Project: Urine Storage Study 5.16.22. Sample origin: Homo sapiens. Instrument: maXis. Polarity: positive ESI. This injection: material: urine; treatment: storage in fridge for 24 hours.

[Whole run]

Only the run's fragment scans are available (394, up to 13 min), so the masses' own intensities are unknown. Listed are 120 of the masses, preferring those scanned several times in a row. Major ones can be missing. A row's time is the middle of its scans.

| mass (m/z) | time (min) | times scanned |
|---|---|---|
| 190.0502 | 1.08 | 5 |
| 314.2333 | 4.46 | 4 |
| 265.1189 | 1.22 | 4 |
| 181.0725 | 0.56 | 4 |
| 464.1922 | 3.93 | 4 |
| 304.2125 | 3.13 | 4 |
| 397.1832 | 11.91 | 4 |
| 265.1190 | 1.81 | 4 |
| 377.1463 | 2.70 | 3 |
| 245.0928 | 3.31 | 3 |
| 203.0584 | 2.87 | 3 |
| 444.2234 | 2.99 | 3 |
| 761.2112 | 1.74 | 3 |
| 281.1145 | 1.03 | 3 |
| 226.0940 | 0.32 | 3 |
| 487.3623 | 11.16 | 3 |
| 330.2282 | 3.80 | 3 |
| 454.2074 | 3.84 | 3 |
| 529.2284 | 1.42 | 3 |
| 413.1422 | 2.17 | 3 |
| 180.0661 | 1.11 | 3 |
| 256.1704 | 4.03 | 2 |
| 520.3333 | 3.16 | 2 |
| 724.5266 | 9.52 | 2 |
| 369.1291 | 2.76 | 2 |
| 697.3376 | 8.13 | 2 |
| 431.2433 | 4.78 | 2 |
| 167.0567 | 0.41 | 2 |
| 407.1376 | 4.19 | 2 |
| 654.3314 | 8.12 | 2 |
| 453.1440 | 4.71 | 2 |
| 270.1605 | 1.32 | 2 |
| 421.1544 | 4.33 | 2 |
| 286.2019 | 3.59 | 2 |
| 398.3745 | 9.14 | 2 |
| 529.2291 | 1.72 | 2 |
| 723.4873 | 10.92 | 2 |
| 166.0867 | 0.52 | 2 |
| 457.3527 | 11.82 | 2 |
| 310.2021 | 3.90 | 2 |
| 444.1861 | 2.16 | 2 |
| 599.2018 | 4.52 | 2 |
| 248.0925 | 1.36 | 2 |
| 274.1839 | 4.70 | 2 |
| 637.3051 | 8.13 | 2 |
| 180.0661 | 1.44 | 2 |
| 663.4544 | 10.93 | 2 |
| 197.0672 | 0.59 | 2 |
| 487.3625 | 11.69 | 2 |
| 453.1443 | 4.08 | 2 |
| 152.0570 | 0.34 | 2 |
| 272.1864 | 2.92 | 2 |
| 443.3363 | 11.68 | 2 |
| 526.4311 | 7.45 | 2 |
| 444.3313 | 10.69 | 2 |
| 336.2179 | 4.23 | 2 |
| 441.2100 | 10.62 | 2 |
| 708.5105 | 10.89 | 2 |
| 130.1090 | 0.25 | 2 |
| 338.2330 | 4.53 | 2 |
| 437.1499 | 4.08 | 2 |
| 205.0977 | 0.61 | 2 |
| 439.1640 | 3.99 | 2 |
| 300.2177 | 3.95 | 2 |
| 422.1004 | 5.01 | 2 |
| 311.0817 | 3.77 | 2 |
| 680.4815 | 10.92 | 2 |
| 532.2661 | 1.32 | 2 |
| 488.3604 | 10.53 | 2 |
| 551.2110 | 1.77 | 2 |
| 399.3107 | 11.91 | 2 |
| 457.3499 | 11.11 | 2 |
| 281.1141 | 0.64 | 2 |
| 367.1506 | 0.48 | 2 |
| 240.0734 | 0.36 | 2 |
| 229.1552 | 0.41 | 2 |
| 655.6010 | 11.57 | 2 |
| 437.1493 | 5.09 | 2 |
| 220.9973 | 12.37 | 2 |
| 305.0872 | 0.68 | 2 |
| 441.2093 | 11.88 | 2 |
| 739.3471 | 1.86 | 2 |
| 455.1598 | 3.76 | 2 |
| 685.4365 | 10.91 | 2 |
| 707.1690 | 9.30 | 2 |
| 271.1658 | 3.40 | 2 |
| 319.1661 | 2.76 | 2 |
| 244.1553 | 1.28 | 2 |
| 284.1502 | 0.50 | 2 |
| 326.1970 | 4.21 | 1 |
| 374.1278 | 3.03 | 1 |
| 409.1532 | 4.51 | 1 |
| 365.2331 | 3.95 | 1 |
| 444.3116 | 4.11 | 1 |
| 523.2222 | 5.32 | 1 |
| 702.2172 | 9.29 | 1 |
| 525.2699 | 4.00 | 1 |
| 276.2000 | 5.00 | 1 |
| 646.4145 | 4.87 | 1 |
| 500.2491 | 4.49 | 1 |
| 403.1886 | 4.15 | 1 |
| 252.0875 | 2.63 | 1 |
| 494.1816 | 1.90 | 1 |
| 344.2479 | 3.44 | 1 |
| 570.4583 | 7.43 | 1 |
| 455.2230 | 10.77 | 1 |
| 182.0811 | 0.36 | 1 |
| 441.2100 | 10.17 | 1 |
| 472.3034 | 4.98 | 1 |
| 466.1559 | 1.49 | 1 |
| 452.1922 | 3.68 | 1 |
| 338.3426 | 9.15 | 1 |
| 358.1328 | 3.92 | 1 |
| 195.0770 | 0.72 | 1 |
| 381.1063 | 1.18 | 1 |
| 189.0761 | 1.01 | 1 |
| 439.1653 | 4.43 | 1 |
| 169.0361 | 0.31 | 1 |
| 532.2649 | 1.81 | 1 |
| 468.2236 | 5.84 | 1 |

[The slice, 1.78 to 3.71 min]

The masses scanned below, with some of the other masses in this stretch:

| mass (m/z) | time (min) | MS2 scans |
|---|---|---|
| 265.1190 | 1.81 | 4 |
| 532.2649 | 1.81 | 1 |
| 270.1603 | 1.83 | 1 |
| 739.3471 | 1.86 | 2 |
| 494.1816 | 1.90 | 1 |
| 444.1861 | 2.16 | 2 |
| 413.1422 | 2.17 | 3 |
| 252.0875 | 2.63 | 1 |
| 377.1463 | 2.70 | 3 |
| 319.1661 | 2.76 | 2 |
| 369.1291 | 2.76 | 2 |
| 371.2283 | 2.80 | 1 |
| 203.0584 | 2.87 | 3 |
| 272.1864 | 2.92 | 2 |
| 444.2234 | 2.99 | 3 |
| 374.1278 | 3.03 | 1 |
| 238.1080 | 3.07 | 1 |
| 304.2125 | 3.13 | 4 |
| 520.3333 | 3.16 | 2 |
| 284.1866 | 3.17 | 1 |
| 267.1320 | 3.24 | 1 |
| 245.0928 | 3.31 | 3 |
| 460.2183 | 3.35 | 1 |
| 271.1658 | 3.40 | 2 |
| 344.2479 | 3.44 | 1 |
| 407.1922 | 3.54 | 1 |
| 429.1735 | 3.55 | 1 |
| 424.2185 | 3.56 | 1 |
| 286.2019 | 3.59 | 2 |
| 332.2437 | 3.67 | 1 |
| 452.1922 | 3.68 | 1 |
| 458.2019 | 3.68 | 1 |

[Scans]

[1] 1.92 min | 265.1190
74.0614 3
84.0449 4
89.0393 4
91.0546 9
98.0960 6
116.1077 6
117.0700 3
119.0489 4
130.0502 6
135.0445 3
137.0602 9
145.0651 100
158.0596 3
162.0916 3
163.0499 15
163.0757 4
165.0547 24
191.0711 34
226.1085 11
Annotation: Ion C13H17N2O4+, likely [M+H]+ of C13H16N2O4; structure open.
Peak formulas, by exact mass: 84.0449 C4H6NO+ loss of C9H11NO3 | 91.0546 C7H7+ loss of C6H10N2O4 | 98.0960 C6H12N+ loss of C7H5NO4 | 130.0502 C5H8NO3+ loss of C8H9NO | 137.0602 C8H9O2+ loss of C5H8N2O2 | 145.0651 C10H9O+ loss of C3H8N2O3 | 163.0499 C8H7N2O2+ loss of C5H10O2 | 165.0547 C9H9O3+ loss of C4H8N2O | 191.0711 C11H11O3+ loss of C2H6N2O | 226.1085 C11H16NO4+ loss of C2HN

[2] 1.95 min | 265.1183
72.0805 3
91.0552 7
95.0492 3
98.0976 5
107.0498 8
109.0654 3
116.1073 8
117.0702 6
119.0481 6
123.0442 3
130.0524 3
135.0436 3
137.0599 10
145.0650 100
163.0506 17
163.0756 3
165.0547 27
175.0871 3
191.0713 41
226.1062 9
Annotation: Ion C13H17N2O4+, likely [M+H]+ of C13H16N2O4; structure open.
Peak formulas, by exact mass: 91.0552 C7H7+ loss of C6H10N2O4 | 98.0976 C6H12N+ loss of C7H5NO4 | 107.0498 C7H7O+ loss of C6H10N2O3 | 117.0702 C9H9+ loss of C4H8N2O4 | 137.0599 C8H9O2+ loss of C5H8N2O2 | 145.0650 C10H9O+ loss of C3H8N2O3 | 163.0506 C8H7N2O2+ loss of C5H10O2 | 165.0547 C9H9O3+ loss of C4H8N2O | 191.0713 C11H11O3+ loss of C2H6N2O

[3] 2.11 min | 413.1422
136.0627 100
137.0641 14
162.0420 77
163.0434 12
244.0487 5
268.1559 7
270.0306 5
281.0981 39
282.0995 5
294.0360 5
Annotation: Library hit: N6-Threonylcarbamoyladenosine; C15H20N6O8; [M+H]+; OC(C)C(NC(=O)Nc1ncnc2c1ncn2C1OC(CO)C(O)C1O)C(=O)O.
Peak formulas, by exact mass: 136.0627 C5H6N5+ protonated adenine | 162.0420 C6H4N5O+ | 281.0981 C9H17N2O8+ loss of C6H4N4

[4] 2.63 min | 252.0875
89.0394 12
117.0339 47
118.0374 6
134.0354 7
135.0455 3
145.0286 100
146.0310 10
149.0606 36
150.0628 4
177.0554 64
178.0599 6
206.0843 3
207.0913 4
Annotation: The ion is C12H14NO5+.
Peak formulas, by exact mass: 89.0394 C7H5+ loss of C5H9NO5 | 117.0339 C8H5O+ loss of C4H9NO4 | 145.0286 C9H5O2+ loss of C3H9NO3 | 149.0606 C9H9O2+ loss of C3H5NO3 | 177.0554 C10H9O3+ loss of C2H5NO2

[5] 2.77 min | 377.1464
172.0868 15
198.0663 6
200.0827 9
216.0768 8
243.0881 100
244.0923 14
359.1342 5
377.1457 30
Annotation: Level 2: Riboflavin | C17H20N4O6 | [M+H]+ | Cc1cc2nc3c(=O)[nH]c(=O)nc-3n(CC(O)C(O)C(O)CO)c2cc1C Regioisomers cannot be ruled out by MS2.
Peak formulas, by exact mass: 172.0868 C10H10N3+ | 198.0663 C11H8N3O+ loss of C6H13NO5 | 200.0827 C11H10N3O+ loss of C6H11NO5 | 243.0881 C12H11N4O2+ from *n1c2nc(=O)[nH]c(=O)c-2nc2cc(C)c(C)cc21 | 377.1457 precursor

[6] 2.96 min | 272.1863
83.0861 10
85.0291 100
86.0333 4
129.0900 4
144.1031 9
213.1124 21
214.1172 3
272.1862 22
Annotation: Level 3: CAR 7:1 | C14H25NO4 | [M+H]+. The chain is known only by its carbons and double bonds.
Peak formulas, by exact mass: 83.0861 C6H11+ loss of C8H15NO4 | 85.0291 C4H5O2+ loss of C10H21NO2 | 144.1031 C7H14NO2+ loss of C7H12O2 | 213.1124 C11H17O4+ loss of C3H9N | 272.1862 precursor

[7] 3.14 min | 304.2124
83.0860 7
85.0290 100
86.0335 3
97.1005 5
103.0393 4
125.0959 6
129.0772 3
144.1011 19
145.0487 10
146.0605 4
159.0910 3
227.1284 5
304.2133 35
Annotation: Fragments are those of a acylcarnitine. Mass fits CAR 8:0;O, C15H29NO5, as [M+H]+.
Peak formulas, by exact mass: 83.0860 C6H11+ | 85.0290 C4H5O2+ | 97.1005 C7H13+ | 125.0959 C8H13O+ loss of C7H17NO4 | 146.0605 C9H8NO+ | 227.1284 C12H19O4+ | 304.2133 precursor

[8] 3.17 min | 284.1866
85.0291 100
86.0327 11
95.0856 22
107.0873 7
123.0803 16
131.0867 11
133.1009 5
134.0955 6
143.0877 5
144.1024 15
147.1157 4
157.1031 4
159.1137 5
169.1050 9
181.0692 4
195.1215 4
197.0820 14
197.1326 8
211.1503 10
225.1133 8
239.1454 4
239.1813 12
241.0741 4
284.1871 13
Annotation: acylcarnitine; CAR 8:2; C15H25NO4; [M+H]+.
Peak formulas, by exact mass: 85.0291 C4H5O2+ loss of C11H21NO2 | 95.0856 C7H11+ loss of C8H15NO4 | 123.0803 C8H11O+ loss of C7H15NO3 | 131.0867 C10H11+ | 133.1009 C10H13+ loss of C5H13NO4 | 144.1024 C7H14NO2+ loss of C8H12O2 | 197.0820 C10H13O4+ loss of C5H13N | 225.1133 C12H17O4+ loss of C3H9N | 284.1871 precursor

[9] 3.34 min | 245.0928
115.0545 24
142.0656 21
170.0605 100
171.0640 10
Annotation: Ion C13H13N2O3+, likely [M+H]+ of C13H12N2O3; structure open.
Peak formulas, by exact mass: 115.0545 C9H7+ loss of C4H6N2O3 | 142.0656 C10H8N+ loss of C3H5NO3 | 170.0605 C11H8NO+ loss of C2H5NO2

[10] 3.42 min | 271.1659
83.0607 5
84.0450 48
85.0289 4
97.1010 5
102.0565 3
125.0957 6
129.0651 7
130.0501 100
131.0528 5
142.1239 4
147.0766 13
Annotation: Ion C13H23N2O4+, likely [M+H]+ of C13H22N2O4; structure open.
Peak formulas, by exact mass: 83.0607 C4H7N2+ loss of C9H16O4 | 84.0450 C4H6NO+ loss of C9H17NO3 | 85.0289 C4H5O2+ loss of C9H18N2O2 | 97.1010 C7H13+ loss of C6H10N2O4 | 125.0957 C8H13O+ loss of C5H10N2O3 | 130.0501 C5H8NO3+ loss of C8H15NO | 142.1239 C8H16NO+ loss of C5H7NO3 | 147.0766 C5H11N2O3+ loss of C8H12O

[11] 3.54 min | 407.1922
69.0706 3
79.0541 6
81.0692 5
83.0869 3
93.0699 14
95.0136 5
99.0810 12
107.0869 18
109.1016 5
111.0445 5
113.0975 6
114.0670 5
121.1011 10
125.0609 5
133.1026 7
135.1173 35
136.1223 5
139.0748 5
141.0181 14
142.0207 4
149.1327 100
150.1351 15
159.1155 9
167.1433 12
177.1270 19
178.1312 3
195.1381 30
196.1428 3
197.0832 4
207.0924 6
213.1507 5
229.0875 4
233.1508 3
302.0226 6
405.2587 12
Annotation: Ion C18H31O10+, likely [M+H]+ of C18H30O10; structure open.
Peak formulas, by exact mass: 79.0541 C6H7+ | 81.0692 C6H9+ | 93.0699 C7H9+ | 95.0136 C5H3O2+ | 99.0810 C6H11O+ | 109.1016 C8H13+ | 111.0445 C6H7O2+ | 121.1011 C9H13+ | 125.0609 C7H9O2+ | 135.1173 C10H15+ | 139.0748 C8H11O2+ | 141.0181 C6H5O4+ | 149.1327 C11H17+ | 167.1433 C11H19O+ | 177.1270 C12H17O+ | 195.1381 C12H19O2+

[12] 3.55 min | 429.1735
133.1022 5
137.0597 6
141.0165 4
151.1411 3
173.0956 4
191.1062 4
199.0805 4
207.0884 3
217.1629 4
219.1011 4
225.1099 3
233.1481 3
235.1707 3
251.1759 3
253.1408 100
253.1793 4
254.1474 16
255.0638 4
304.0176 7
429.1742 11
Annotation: Comes out with scan 11, and together they fit one molecule, C18H30O10, as [M+H]+ there and [M+Na]+ here. That would make the ion C18H30NaO10+.
Peak formulas, by exact mass: 133.1022 C10H13+ | 137.0597 C8H9O2+ | 253.1408 C12H22NaO4+ loss of C6H8O6 | 429.1742 precursor

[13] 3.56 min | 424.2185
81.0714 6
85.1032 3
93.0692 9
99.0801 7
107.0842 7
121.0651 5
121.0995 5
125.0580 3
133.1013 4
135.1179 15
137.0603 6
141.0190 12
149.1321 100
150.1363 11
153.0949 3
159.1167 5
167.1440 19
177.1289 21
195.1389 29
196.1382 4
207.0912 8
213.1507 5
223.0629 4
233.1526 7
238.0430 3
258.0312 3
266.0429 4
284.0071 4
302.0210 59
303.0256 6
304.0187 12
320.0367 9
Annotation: Appears at about the same time as scan 11, and the two masses fit one molecule, C18H30O10, as [M+H]+ there and [M+NH4]+ here. That would make the ion C18H34NO10+.
Peak formulas, by exact mass: 93.0692 C7H9+ | 99.0801 C6H11O+ | 121.0651 C8H9O+ | 135.1179 C10H15+ | 137.0603 C8H9O2+ | 141.0190 C6H5O4+ | 149.1321 C11H17+ | 159.1167 C12H15+ | 167.1440 C11H19O+ | 195.1389 C12H19O2+

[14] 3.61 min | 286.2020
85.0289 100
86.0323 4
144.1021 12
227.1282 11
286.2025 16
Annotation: The ion is C15H28NO4+. Likely class: Fatty Acyls.
Peak formulas, by exact mass: 85.0289 C4H5O2+ | 144.1021 C7H14NO2+ loss of C8H14O2 | 227.1282 C12H19O4+ loss of C3H9N | 286.2025 precursor

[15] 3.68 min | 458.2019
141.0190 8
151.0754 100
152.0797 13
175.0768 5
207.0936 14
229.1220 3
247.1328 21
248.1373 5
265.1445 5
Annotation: Ion C21H32NO10+, likely [M+NH4]+ of C21H28O10; structure open.
Peak formulas, by exact mass: 141.0190 C6H5O4+ | 151.0754 C9H11O2+ | 175.0768 C11H11O2+ | 247.1328 C15H19O3+ | 265.1445 C15H21O4+ loss of C6H11NO6
Candidates for C21H28O10 [M+NH4]+, with the chance of each: gamma-CEHC glucuronide, Cc1c(OC2OC(C(=O)O)C(O)C(O)C2O)cc2c(c1C)OC(C)(CCC(=O)O)CC2: 45% | other: 55%

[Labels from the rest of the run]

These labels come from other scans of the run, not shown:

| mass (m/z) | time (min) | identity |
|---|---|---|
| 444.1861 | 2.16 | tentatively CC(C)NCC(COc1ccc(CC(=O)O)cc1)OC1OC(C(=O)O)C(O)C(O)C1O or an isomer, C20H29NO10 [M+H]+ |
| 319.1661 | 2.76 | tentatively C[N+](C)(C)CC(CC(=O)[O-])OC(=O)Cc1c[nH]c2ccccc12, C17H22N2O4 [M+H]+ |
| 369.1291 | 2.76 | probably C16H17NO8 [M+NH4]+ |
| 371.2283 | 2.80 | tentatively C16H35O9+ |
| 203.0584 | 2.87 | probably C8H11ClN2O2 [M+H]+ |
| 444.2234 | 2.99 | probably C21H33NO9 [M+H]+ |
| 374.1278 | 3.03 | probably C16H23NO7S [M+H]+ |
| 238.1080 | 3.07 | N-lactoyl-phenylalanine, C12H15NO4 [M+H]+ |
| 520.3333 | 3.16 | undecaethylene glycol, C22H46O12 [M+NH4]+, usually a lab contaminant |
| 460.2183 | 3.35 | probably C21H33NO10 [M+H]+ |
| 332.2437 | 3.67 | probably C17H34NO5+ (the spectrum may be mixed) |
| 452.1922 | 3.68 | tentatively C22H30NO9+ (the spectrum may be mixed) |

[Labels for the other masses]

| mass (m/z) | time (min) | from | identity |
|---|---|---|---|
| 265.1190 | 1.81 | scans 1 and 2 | probably C13H16N2O4 [M+H]+ |
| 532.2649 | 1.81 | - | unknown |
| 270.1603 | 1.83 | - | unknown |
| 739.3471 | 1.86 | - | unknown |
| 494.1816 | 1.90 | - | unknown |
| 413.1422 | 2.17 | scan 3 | putatively N6-Threonylcarbamoyladenosine, C15H20N6O8 [M+H]+ |
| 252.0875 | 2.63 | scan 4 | C12H14NO5+ |
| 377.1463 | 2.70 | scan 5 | putatively Riboflavin, C17H20N4O6 [M+H]+ |
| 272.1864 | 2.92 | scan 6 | CAR 7:1, C14H25NO4 [M+H]+ |
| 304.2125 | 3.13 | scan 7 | CAR 8:0;O, C15H29NO5 [M+H]+ |
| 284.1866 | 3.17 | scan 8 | CAR 8:2, C15H25NO4 [M+H]+ |
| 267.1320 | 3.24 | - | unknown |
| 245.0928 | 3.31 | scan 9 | probably C13H12N2O3 [M+H]+ |
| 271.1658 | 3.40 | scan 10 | probably C13H22N2O4 [M+H]+ |
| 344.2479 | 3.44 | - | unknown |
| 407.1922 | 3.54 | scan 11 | probably C18H30O10 [M+H]+ |
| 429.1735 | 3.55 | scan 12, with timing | probably [M+Na]+ of the molecule that gives 407.1922 (C18H30O10) |
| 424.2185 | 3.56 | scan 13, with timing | probably [M+NH4]+ of the molecule that gives 407.1922 (C18H30O10) |
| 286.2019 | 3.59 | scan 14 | C15H28NO4+ |
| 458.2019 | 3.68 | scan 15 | probably C21H28O10 [M+NH4]+ |

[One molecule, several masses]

- At 3.54 min, 3 masses probably come from one molecule, C18H30O10: 407.1922 [M+H]+, 429.1735 [M+Na]+ and 424.2185 [M+NH4]+.